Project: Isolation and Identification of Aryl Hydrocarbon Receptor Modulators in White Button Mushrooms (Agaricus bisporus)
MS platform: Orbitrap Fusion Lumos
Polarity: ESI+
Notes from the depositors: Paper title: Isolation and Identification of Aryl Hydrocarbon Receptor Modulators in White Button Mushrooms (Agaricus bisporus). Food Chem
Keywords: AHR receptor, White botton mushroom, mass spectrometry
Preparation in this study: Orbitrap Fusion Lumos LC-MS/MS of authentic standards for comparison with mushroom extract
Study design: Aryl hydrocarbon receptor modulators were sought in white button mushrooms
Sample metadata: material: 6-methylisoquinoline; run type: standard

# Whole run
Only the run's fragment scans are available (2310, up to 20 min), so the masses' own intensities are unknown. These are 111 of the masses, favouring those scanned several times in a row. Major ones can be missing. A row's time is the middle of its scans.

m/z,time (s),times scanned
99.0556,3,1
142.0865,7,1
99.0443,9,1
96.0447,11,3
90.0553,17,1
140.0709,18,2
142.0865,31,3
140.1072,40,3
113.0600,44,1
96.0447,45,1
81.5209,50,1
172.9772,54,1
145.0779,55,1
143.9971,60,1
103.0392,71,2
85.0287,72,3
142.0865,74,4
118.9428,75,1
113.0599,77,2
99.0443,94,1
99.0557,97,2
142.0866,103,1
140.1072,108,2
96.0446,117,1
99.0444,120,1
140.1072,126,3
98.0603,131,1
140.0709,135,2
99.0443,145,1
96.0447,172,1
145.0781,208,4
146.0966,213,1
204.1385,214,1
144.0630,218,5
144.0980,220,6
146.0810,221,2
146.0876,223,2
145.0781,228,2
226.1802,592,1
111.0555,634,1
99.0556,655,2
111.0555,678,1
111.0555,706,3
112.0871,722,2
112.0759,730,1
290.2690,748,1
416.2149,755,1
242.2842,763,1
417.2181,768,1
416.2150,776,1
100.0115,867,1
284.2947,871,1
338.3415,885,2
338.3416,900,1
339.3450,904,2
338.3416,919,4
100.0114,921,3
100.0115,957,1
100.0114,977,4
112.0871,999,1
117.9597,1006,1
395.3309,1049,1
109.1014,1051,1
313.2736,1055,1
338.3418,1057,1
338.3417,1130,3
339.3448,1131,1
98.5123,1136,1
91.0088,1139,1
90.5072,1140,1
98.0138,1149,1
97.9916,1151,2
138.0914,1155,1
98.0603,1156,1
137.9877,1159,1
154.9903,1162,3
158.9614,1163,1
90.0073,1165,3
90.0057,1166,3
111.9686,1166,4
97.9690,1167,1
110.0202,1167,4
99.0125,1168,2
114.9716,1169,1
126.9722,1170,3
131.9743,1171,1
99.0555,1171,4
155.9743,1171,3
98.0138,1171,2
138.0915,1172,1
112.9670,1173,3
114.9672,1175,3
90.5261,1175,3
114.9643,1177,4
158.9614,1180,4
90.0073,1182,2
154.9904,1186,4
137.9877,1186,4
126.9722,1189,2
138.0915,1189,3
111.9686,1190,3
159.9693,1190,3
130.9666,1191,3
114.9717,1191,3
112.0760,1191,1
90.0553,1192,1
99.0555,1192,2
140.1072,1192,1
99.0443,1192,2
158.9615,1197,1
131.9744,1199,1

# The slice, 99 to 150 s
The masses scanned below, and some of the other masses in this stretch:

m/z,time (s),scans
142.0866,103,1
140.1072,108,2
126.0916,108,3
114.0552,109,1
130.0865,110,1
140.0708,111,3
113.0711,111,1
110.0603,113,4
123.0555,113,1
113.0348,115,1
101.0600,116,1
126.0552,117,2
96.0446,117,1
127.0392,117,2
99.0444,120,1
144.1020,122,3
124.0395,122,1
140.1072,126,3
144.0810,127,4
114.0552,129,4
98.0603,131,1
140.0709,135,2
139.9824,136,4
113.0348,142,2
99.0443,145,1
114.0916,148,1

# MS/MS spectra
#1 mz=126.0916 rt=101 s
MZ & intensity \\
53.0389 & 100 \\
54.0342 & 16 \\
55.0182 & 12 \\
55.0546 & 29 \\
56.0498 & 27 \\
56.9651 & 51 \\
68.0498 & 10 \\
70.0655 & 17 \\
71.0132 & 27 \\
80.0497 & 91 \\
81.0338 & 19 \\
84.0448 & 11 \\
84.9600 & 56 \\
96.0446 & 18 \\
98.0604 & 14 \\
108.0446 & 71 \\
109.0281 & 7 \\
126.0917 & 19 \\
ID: The ion is C7H12NO+. Confidence 0.95.
Peak formulas, by exact mass: 126.0917: precursor; 98.0604: C5H8NO+ loss of C2H4; 96.0446: C5H6NO+ loss of C2H6; 84.0448: C4H6NO+ loss of C3H6; 81.0338: C5H5O+ loss of C2H7N; 80.0497: C5H6N+ loss of C2H6O; 70.0655: C4H8N+ loss of C3H4O; 68.0498: C4H6N+ loss of C3H6O; 56.0498: C3H6N+ loss of C4H6O; 55.0546: C4H7+ loss of C3H5NO; 55.0182: C3H3O+ loss of C4H9N; 54.0342: C3H4N+ loss of C4H8O; 53.0389: C4H5+ loss of C3H7NO

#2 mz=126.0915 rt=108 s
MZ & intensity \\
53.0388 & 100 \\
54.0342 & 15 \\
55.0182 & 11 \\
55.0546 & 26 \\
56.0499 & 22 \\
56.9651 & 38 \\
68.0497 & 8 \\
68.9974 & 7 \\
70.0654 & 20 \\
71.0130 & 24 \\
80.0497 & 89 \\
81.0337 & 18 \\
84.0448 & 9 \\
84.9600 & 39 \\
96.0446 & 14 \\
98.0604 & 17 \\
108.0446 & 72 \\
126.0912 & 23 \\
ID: The ion is C7H12NO+. Confidence 0.95.
Peak formulas, by exact mass: 126.0912: precursor; 98.0604: C5H8NO+ loss of C2H4; 96.0446: C5H6NO+ loss of C2H6; 84.0448: C4H6NO+ loss of C3H6; 81.0337: C5H5O+ loss of C2H7N; 80.0497: C5H6N+ loss of C2H6O; 70.0654: C4H8N+ loss of C3H4O; 68.0497: C4H6N+ loss of C3H6O; 56.0499: C3H6N+ loss of C4H6O; 55.0546: C4H7+ loss of C3H5NO; 55.0182: C3H3O+ loss of C4H9N; 54.0342: C3H4N+ loss of C4H8O; 53.0388: C4H5+ loss of C3H7NO

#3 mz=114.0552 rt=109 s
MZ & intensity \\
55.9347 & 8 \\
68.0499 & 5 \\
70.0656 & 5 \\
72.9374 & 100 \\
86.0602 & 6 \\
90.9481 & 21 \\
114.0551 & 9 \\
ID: Ion formula probably C5H8NO2+. Some main peaks are unassigned, so the spectrum may be mixed.

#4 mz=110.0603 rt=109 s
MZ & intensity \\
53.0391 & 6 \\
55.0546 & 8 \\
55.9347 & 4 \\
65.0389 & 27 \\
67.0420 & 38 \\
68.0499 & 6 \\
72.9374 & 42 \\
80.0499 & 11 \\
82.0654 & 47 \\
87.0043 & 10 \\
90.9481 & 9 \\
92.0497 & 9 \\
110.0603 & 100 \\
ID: Ion formula probably C6H8NO+. Confidence 0.71.
Peak formulas, by exact mass: 110.0603: precursor; 92.0497: C6H6N+ loss of H2O; 82.0654: C5H8N+ loss of CO; 80.0499: C5H6N+ loss of CH2O; 68.0499: C4H6N+ loss of C2H2O; 65.0389: C5H5+ loss of CH3NO; 55.0546: C4H7+ loss of C2HNO; 53.0391: C4H5+ loss of C2H3NO

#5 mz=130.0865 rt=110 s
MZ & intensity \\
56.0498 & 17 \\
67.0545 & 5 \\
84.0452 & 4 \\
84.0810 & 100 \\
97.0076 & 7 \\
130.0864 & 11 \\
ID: Ion C6H12NO2+, likely [M+H]+ of C6H11NO2; structure open. Confidence 0.96. Class: Carboxylic acids and derivatives.
Structure candidates for C6H11NO2 [M+H]+, most likely first: 0.18 Pipecolic acid, O=C(O)C1CCCCN1; 0.04 cycloleucine, NC1(C(=O)O)CCCC1; 0.04 N-Methyl-L-proline, CN1CCCC1C(=O)O; 0.74 something else
Peak formulas, by exact mass: 130.0864: precursor; 84.0810: C5H10N+ loss of CH2O2; 84.0452: C4H6NO+ loss of C2H6O; 67.0545: C5H7+ loss of CH5NO2; 56.0498: C3H6N+ loss of C3H6O2

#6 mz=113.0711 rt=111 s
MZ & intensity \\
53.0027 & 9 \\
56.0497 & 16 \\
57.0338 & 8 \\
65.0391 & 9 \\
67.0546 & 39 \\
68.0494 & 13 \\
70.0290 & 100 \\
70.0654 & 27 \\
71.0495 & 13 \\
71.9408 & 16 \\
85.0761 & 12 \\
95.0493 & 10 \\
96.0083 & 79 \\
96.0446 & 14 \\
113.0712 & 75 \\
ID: The ion is C5H9N2O+. Confidence 0.99.
Structure candidates for C5H8N2O [M+H]+, most likely first: 0.06 4,5-dimethyl-1,5-dihydroimidazol-2-one, CC1=NC(=O)NC1C; 0.06 1-ethenylimidazolidin-2-one, C=CN1CCNC1=O; 0.04 2-methyl-2,3-dihydro-1H-pyrimidin-4-one, CC1NC=CC(=O)N1; 0.84 something else
Peak formulas, by exact mass: 113.0712: precursor; 96.0446: C5H6NO+ loss of NH3; 85.0761: C4H9N2+ loss of CO; 71.0495: C4H7O+ loss of CH2N2; 70.0654: C4H8N+ loss of HNCO; 70.0290: C3H4NO+ loss of C2H5N; 68.0494: C4H6N+ loss of CH3NO; 57.0338: C3H5O+ loss of C2H4N2; 56.0497: C3H6N+ loss of C2H3NO; 53.0027: C3HO+ loss of C2H8N2

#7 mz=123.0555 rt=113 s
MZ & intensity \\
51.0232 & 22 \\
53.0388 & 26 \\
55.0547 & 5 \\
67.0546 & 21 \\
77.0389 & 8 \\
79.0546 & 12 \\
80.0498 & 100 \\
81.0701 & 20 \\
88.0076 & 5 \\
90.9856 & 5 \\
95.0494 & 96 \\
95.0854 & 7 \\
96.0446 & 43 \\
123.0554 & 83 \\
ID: Likely Nicotinamide, NC(=O)c1cccnc1 (C6H6N2O, [M+H]+). Confidence 0.81.
Structure candidates for C6H6N2O [M+H]+, most likely first: 0.81 Nicotinamide, NC(=O)c1cccnc1; 0.19 something else
Peak formulas, by exact mass: 123.0554: precursor; 96.0446: C5H6NO+ loss of HCN; 80.0498: C5H6N+ loss of HNCO; 67.0546: C5H7+ loss of CN2O; 55.0547: C4H7+ loss of C2N2O; 53.0388: C4H5+ loss of C2H2N2O; 51.0232: C4H3+ loss of C2H4N2O

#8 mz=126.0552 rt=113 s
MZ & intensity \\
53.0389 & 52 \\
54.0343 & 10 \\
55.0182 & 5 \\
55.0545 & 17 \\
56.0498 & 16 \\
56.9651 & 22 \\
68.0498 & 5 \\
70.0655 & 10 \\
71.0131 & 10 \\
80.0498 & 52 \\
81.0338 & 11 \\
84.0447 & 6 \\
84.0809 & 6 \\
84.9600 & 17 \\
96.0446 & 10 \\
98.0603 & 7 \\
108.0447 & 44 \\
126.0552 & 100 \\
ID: Ion C6H8NO2+, likely [M+H]+ of C6H7NO2; structure open. Confidence 0.74.
Structure candidates for C6H7NO2 [M+H]+, most likely first: 0.05 2-methyl-4H-1,4-oxazepin-5-one, CC1=CNC(=O)C=CO1; 0.04 5-hydroxy-2-methyl-3H-pyridin-4-one, CC1=NC=C(O)C(=O)C1; 0.03 5-hydroxy-6-methyl-3H-pyridin-4-one, CC1=C(O)C(=O)CC=N1; 0.88 something else
Peak formulas, by exact mass: 126.0552: precursor; 108.0447: C6H6NO+ loss of H2O; 98.0603: C5H8NO+ loss of CO; 96.0446: C5H6NO+ loss of CH2O; 84.0447: C4H6NO+ loss of C2H2O; 81.0338: C5H5O+ loss of CH3NO; 80.0498: C5H6N+ loss of CH2O2; 71.0131: C3H3O2+ loss of C3H5N; 70.0655: C4H8N+ loss of C2O2; 68.0498: C4H6N+ loss of C2H2O2; 56.0498: C3H6N+ loss of C3H2O2; 55.0545: C4H7+ loss of C2HNO2; 55.0182: C3H3O+ loss of C3H5NO; 54.0343: C3H4N+ loss of C3H4O2; 53.0389: C4H5+ loss of C2H3NO2

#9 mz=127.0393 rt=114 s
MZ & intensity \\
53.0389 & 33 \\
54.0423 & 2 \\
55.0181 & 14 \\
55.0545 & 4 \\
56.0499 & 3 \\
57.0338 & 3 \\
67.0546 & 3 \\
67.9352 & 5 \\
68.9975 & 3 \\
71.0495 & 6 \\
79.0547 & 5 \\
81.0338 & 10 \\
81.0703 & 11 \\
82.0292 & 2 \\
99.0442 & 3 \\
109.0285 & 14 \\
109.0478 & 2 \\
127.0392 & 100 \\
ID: The ion is C6H7O3+. Confidence 1.00. Class: Pyrans.
Peak formulas, by exact mass: 127.0392: precursor; 109.0285: C6H5O2+ loss of H2O; 99.0442: C5H7O2+ loss of CO; 81.0338: C5H5O+ loss of CH2O2; 71.0495: C4H7O+ loss of C2O2; 68.9975: C3HO2+ loss of C3H6O; 57.0338: C3H5O+ loss of C3H2O2; 55.0545: C4H7+ loss of C2O3; 55.0181: C3H3O+ loss of C3H4O2; 53.0389: C4H5+ loss of C2H2O3

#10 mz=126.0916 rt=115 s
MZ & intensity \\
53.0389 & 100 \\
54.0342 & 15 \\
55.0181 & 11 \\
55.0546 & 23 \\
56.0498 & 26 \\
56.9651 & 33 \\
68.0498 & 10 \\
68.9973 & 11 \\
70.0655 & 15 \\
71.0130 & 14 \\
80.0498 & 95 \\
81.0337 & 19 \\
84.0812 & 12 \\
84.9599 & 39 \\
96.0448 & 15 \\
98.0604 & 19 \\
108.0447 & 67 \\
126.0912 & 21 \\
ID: The ion is C7H12NO+. Confidence 0.95.
Peak formulas, by exact mass: 126.0912: precursor; 98.0604: C5H8NO+ loss of C2H4; 96.0448: C5H6NO+ loss of C2H6; 84.0812: C5H10N+ loss of C2H2O; 81.0337: C5H5O+ loss of C2H7N; 80.0498: C5H6N+ loss of C2H6O; 70.0655: C4H8N+ loss of C3H4O; 68.0498: C4H6N+ loss of C3H6O; 56.0498: C3H6N+ loss of C4H6O; 55.0546: C4H7+ loss of C3H5NO; 55.0181: C3H3O+ loss of C4H9N; 54.0342: C3H4N+ loss of C4H8O; 53.0389: C4H5+ loss of C3H7NO

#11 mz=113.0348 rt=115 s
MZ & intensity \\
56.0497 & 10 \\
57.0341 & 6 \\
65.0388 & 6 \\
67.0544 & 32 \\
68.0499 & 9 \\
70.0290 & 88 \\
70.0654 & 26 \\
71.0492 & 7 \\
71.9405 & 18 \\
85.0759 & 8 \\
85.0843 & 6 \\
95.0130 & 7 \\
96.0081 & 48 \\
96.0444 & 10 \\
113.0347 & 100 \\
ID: Ion C4H5N2O2+, likely [M+H]+ of C4H4N2O2; structure open. Confidence 0.96.
Structure candidates for C4H4N2O2 [M+H]+, most likely first: 0.37 Uracil, O=c1cc[nH]c(=O)[nH]1; 0.63 something else
Peak formulas, by exact mass: 113.0347: precursor; 96.0081: C4H2NO2+ loss of NH3; 70.0290: C3H4NO+ loss of HNCO; 57.0341: C3H5O+ loss of CN2O

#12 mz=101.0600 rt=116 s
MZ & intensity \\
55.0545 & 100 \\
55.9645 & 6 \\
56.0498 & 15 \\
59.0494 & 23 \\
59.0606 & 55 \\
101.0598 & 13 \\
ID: Ion C5H9O2+, likely [M+H]+ of C5H8O2; structure open. Confidence 0.86.
Structure candidates for C5H8O2 [M+H]+, most likely first: 0.16 5-valerolactone, O=C1CCCCO1; 0.06 3,3-Dimethylacrylic acid, CC(C)=CC(=O)O; 0.05 4-pentenoic acid, C=CCCC(=O)O; 0.05 Tiglic acid, CC=C(C)C(=O)O; 0.03 Gamma-Valerolactone, CC1CCC(=O)O1; 0.65 something else
Peak formulas, by exact mass: 101.0598: precursor; 59.0494: C3H7O+ loss of C2H2O; 55.0545: C4H7+ loss of CH2O2

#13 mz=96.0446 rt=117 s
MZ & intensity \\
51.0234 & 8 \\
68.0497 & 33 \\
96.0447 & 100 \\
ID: The ion is C5H6NO+. May be an in-source fragment. Confidence 0.98.
Peak formulas, by exact mass: 96.0447: precursor; 68.0497: C4H6N+ loss of CO; 51.0234: C4H3+ loss of CH3NO

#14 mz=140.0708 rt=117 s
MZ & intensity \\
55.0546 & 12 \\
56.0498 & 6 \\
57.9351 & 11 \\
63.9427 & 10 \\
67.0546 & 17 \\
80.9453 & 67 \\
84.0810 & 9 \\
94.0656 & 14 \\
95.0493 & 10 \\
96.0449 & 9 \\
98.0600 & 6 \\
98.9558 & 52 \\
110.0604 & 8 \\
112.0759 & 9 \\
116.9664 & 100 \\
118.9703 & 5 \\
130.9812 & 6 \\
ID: The ion is C7H10NO2+. Some main peaks are unassigned, so the spectrum may be mixed.

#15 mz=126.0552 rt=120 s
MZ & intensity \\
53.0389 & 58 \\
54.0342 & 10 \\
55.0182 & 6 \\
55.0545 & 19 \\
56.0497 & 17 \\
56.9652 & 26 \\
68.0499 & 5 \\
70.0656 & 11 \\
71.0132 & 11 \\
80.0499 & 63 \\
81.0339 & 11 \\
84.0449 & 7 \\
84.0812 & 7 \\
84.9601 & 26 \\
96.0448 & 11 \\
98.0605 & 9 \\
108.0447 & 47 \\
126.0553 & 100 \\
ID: Ion C6H8NO2+, likely [M+H]+ of C6H7NO2; structure open. Confidence 0.74.
Structure candidates for C6H7NO2 [M+H]+, most likely first: 0.05 2-methyl-4H-1,4-oxazepin-5-one, CC1=CNC(=O)C=CO1; 0.04 5-hydroxy-2-methyl-3H-pyridin-4-one, CC1=NC=C(O)C(=O)C1; 0.03 5-hydroxy-6-methyl-3H-pyridin-4-one, CC1=C(O)C(=O)CC=N1; 0.88 something else
Peak formulas, by exact mass: 126.0553: precursor; 108.0447: C6H6NO+ loss of H2O; 98.0605: C5H8NO+ loss of CO; 96.0448: C5H6NO+ loss of CH2O; 84.0449: C4H6NO+ loss of C2H2O; 81.0339: C5H5O+ loss of CH3NO; 80.0499: C5H6N+ loss of CH2O2; 71.0132: C3H3O2+ loss of C3H5N; 70.0656: C4H8N+ loss of C2O2; 68.0499: C4H6N+ loss of C2H2O2; 56.0497: C3H6N+ loss of C3H2O2; 55.0545: C4H7+ loss of C2HNO2; 55.0182: C3H3O+ loss of C3H5NO; 54.0342: C3H4N+ loss of C3H4O2; 53.0389: C4H5+ loss of C2H3NO2

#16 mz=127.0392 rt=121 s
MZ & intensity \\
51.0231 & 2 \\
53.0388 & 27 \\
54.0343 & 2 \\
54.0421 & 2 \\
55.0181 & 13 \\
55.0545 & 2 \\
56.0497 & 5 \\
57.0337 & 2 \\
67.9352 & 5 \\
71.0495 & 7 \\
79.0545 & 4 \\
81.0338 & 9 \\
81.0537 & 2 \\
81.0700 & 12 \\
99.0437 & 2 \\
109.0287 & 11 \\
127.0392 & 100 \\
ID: The ion is C6H7O3+. Confidence 1.00. Class: Pyrans.
Peak formulas, by exact mass: 127.0392: precursor; 109.0287: C6H5O2+ loss of H2O; 99.0437: C5H7O2+ loss of CO; 81.0338: C5H5O+ loss of CH2O2; 71.0495: C4H7O+ loss of C2O2; 57.0337: C3H5O+ loss of C3H2O2; 55.0545: C4H7+ loss of C2O3; 55.0181: C3H3O+ loss of C3H4O2; 53.0388: C4H5+ loss of C2H2O3; 51.0231: C4H3+ loss of C2H4O3

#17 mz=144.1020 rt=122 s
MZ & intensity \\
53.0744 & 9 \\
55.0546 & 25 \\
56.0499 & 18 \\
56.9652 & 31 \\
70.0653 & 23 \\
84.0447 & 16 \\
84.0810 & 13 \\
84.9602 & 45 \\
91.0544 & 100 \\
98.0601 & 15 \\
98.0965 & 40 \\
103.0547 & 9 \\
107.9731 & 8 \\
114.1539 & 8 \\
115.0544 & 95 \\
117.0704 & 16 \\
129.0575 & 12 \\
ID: The ion is C7H14NO2+. Confidence 0.99.
Peak formulas, by exact mass: 98.0965: C6H12N+ loss of CH2O2; 98.0601: C5H8NO+ loss of C2H6O; 91.0544: C7H7+ loss of 2 H2O + NH3; 84.0810: C5H10N+ loss of C2H4O2; 84.0447: C4H6NO+ loss of C3H8O; 70.0653: C4H8N+ loss of C3H6O2; 56.0499: C3H6N+ loss of C4H8O2; 55.0546: C4H7+ loss of C3H7NO2

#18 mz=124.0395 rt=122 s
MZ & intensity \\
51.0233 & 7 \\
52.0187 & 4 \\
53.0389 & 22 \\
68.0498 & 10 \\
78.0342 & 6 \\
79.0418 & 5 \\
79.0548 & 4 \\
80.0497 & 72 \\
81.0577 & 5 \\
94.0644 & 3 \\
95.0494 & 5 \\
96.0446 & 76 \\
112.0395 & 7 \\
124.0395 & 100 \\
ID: C6H5NO2, seen as [M+H]+. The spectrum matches nicotinic acid, O=C(O)c1cccnc1 (MSI level 2). The isomer Isonicotinic acid (O=C(O)c1ccncc1) fits about as well.
Peak formulas, by exact mass: 124.0395: precursor; 96.0446: C5H6NO+ loss of CO; 80.0497: C5H6N+ loss of CO2; 78.0342: C5H4N+ loss of CH2O2; 68.0498: C4H6N+ loss of C2O2; 53.0389: C4H5+ loss of C2HNO2; 52.0187: C3H2N+ loss of C3H4O2

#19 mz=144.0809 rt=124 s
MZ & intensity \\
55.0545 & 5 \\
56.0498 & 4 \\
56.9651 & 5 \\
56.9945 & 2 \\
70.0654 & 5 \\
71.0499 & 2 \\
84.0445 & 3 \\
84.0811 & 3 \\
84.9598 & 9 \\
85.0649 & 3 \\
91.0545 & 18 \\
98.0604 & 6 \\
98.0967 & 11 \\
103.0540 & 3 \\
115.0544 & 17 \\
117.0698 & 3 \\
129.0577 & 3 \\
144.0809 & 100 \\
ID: The ion is C10H10N+. Confidence 1.00.
Peak formulas, by exact mass: 144.0809: precursor; 129.0577: C9H7N+•; 117.0698: C9H9+ loss of HCN; 115.0544: C9H7+ loss of CH3N; 103.0540: C8H7+ loss of C2H3N; 91.0545: C7H7+ loss of C3H3N; 56.0498: C3H6N+ loss of C7H4; 55.0545: C4H7+ loss of C6H3N

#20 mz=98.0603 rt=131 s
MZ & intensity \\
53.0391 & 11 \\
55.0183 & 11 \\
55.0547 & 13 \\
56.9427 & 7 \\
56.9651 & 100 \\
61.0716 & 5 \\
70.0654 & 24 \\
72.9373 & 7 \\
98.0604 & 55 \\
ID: Ion formula probably C5H8NO+. This scan alone may not settle the call.

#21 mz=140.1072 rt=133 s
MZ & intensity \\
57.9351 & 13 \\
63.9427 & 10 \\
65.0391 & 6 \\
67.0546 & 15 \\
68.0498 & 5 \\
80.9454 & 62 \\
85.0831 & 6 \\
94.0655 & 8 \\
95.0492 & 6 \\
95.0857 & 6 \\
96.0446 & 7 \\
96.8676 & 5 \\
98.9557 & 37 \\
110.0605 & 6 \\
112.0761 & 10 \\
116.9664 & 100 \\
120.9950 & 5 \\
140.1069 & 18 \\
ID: Ion formula probably C8H14NO+. This spectrum alone may not be enough to confirm it. Some main peaks are unassigned, so the spectrum may be mixed.

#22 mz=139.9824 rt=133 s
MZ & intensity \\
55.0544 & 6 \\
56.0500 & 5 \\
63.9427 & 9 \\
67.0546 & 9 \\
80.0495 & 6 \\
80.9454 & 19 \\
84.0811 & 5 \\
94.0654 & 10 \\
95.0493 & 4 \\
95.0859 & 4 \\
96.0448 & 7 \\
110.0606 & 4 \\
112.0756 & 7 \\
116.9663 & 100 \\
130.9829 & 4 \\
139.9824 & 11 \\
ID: Reads as inorganic or metal-containing ion. This scan alone may not settle the call. Confidence 0.78.

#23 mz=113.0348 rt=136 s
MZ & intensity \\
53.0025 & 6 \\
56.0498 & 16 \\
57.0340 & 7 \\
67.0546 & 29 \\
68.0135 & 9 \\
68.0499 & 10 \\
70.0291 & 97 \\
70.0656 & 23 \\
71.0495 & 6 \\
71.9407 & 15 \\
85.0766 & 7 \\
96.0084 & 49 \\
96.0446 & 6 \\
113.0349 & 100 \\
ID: [M+H]+ of C4H4N2O2; best candidate, uncertain: Uracil, O=c1cc[nH]c(=O)[nH]1. Confidence 0.70.
Structure candidates for C4H4N2O2 [M+H]+, most likely first: 0.70 Uracil, O=c1cc[nH]c(=O)[nH]1; 0.04 4-iminooxazin-3-one, N=c1cco[nH]c1=O; 0.26 something else
Peak formulas, by exact mass: 113.0349: precursor; 96.0084: C4H2NO2+ loss of NH3; 70.0291: C3H4NO+ loss of HNCO; 68.0135: C3H2NO+ loss of CH3NO; 57.0340: C3H5O+ loss of CN2O; 53.0025: C3HO+ loss of CH4N2O

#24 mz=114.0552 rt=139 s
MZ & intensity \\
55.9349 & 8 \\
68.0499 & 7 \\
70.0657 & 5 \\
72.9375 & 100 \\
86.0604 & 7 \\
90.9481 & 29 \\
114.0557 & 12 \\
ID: Ion formula probably C5H8NO2+. Some main peaks are unassigned, so the spectrum may be mixed.

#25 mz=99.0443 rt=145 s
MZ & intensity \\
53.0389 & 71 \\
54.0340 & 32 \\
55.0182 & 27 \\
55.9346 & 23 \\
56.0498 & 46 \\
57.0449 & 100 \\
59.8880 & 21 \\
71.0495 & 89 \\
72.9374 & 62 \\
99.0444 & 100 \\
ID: Ion C5H7O2+, likely [M+H]+ of C5H6O2; structure open.

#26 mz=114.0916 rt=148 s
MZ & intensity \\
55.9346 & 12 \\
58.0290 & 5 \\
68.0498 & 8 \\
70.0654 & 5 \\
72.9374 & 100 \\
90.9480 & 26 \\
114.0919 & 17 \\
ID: Ion formula probably C6H12NO+. Some main peaks are unassigned, so the spectrum may be mixed.

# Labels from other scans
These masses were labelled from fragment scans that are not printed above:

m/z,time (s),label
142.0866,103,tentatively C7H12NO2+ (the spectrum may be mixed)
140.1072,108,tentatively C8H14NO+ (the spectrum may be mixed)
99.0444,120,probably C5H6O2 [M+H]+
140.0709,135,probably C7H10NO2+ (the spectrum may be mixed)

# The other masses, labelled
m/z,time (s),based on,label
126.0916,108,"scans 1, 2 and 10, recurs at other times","C7H12NO+ (perhaps background, or a peak's tail)"
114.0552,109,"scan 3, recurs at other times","tentatively C5H8NO2+ (the spectrum may be mixed) (perhaps background, or a peak's tail)"
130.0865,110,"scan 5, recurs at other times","probably C6H11NO2 [M+H]+ (perhaps background, or a peak's tail)"
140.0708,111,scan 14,probably C7H10NO2+ (the spectrum may be mixed)
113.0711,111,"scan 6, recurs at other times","C5H9N2O+ (perhaps background, or a peak's tail)"
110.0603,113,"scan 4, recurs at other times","tentatively C6H8NO+ (perhaps background, or a peak's tail)"
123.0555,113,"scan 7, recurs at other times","likely Nicotinamide, C6H6N2O [M+H]+ (perhaps background, or a peak's tail)"
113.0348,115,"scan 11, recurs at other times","probably C4H4N2O2 [M+H]+ (perhaps background, or a peak's tail)"
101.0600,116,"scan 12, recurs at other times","probably C5H8O2 [M+H]+ (perhaps background, or a peak's tail)"
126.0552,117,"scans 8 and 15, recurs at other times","probably C6H7NO2 [M+H]+ (perhaps background, or a peak's tail)"
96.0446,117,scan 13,probably C5H6NO+
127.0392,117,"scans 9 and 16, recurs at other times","C6H7O3+ (perhaps background, or a peak's tail)"
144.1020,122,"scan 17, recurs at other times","C7H14NO2+ (perhaps background, or a peak's tail)"
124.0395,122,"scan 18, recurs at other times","putatively nicotinic acid or an isomer, C6H5NO2 [M+H]+ (perhaps background, or a peak's tail)"
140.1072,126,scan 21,tentatively C8H14NO+ (the spectrum may be mixed)
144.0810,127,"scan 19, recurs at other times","C10H10N+ (perhaps background, or a peak's tail)"
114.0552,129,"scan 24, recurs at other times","tentatively C5H8NO2+ (the spectrum may be mixed) (perhaps background, or a peak's tail)"
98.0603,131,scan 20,tentatively C5H8NO+
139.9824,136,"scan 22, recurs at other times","probably an inorganic or metal-containing ion (perhaps background, or a peak's tail)"
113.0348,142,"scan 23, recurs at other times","tentatively Uracil, C4H4N2O2 [M+H]+ (perhaps background, or a peak's tail)"
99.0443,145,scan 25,probably C5H6O2 [M+H]+
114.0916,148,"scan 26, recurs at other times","tentatively C6H12NO+ (the spectrum may be mixed) (perhaps background, or a peak's tail)"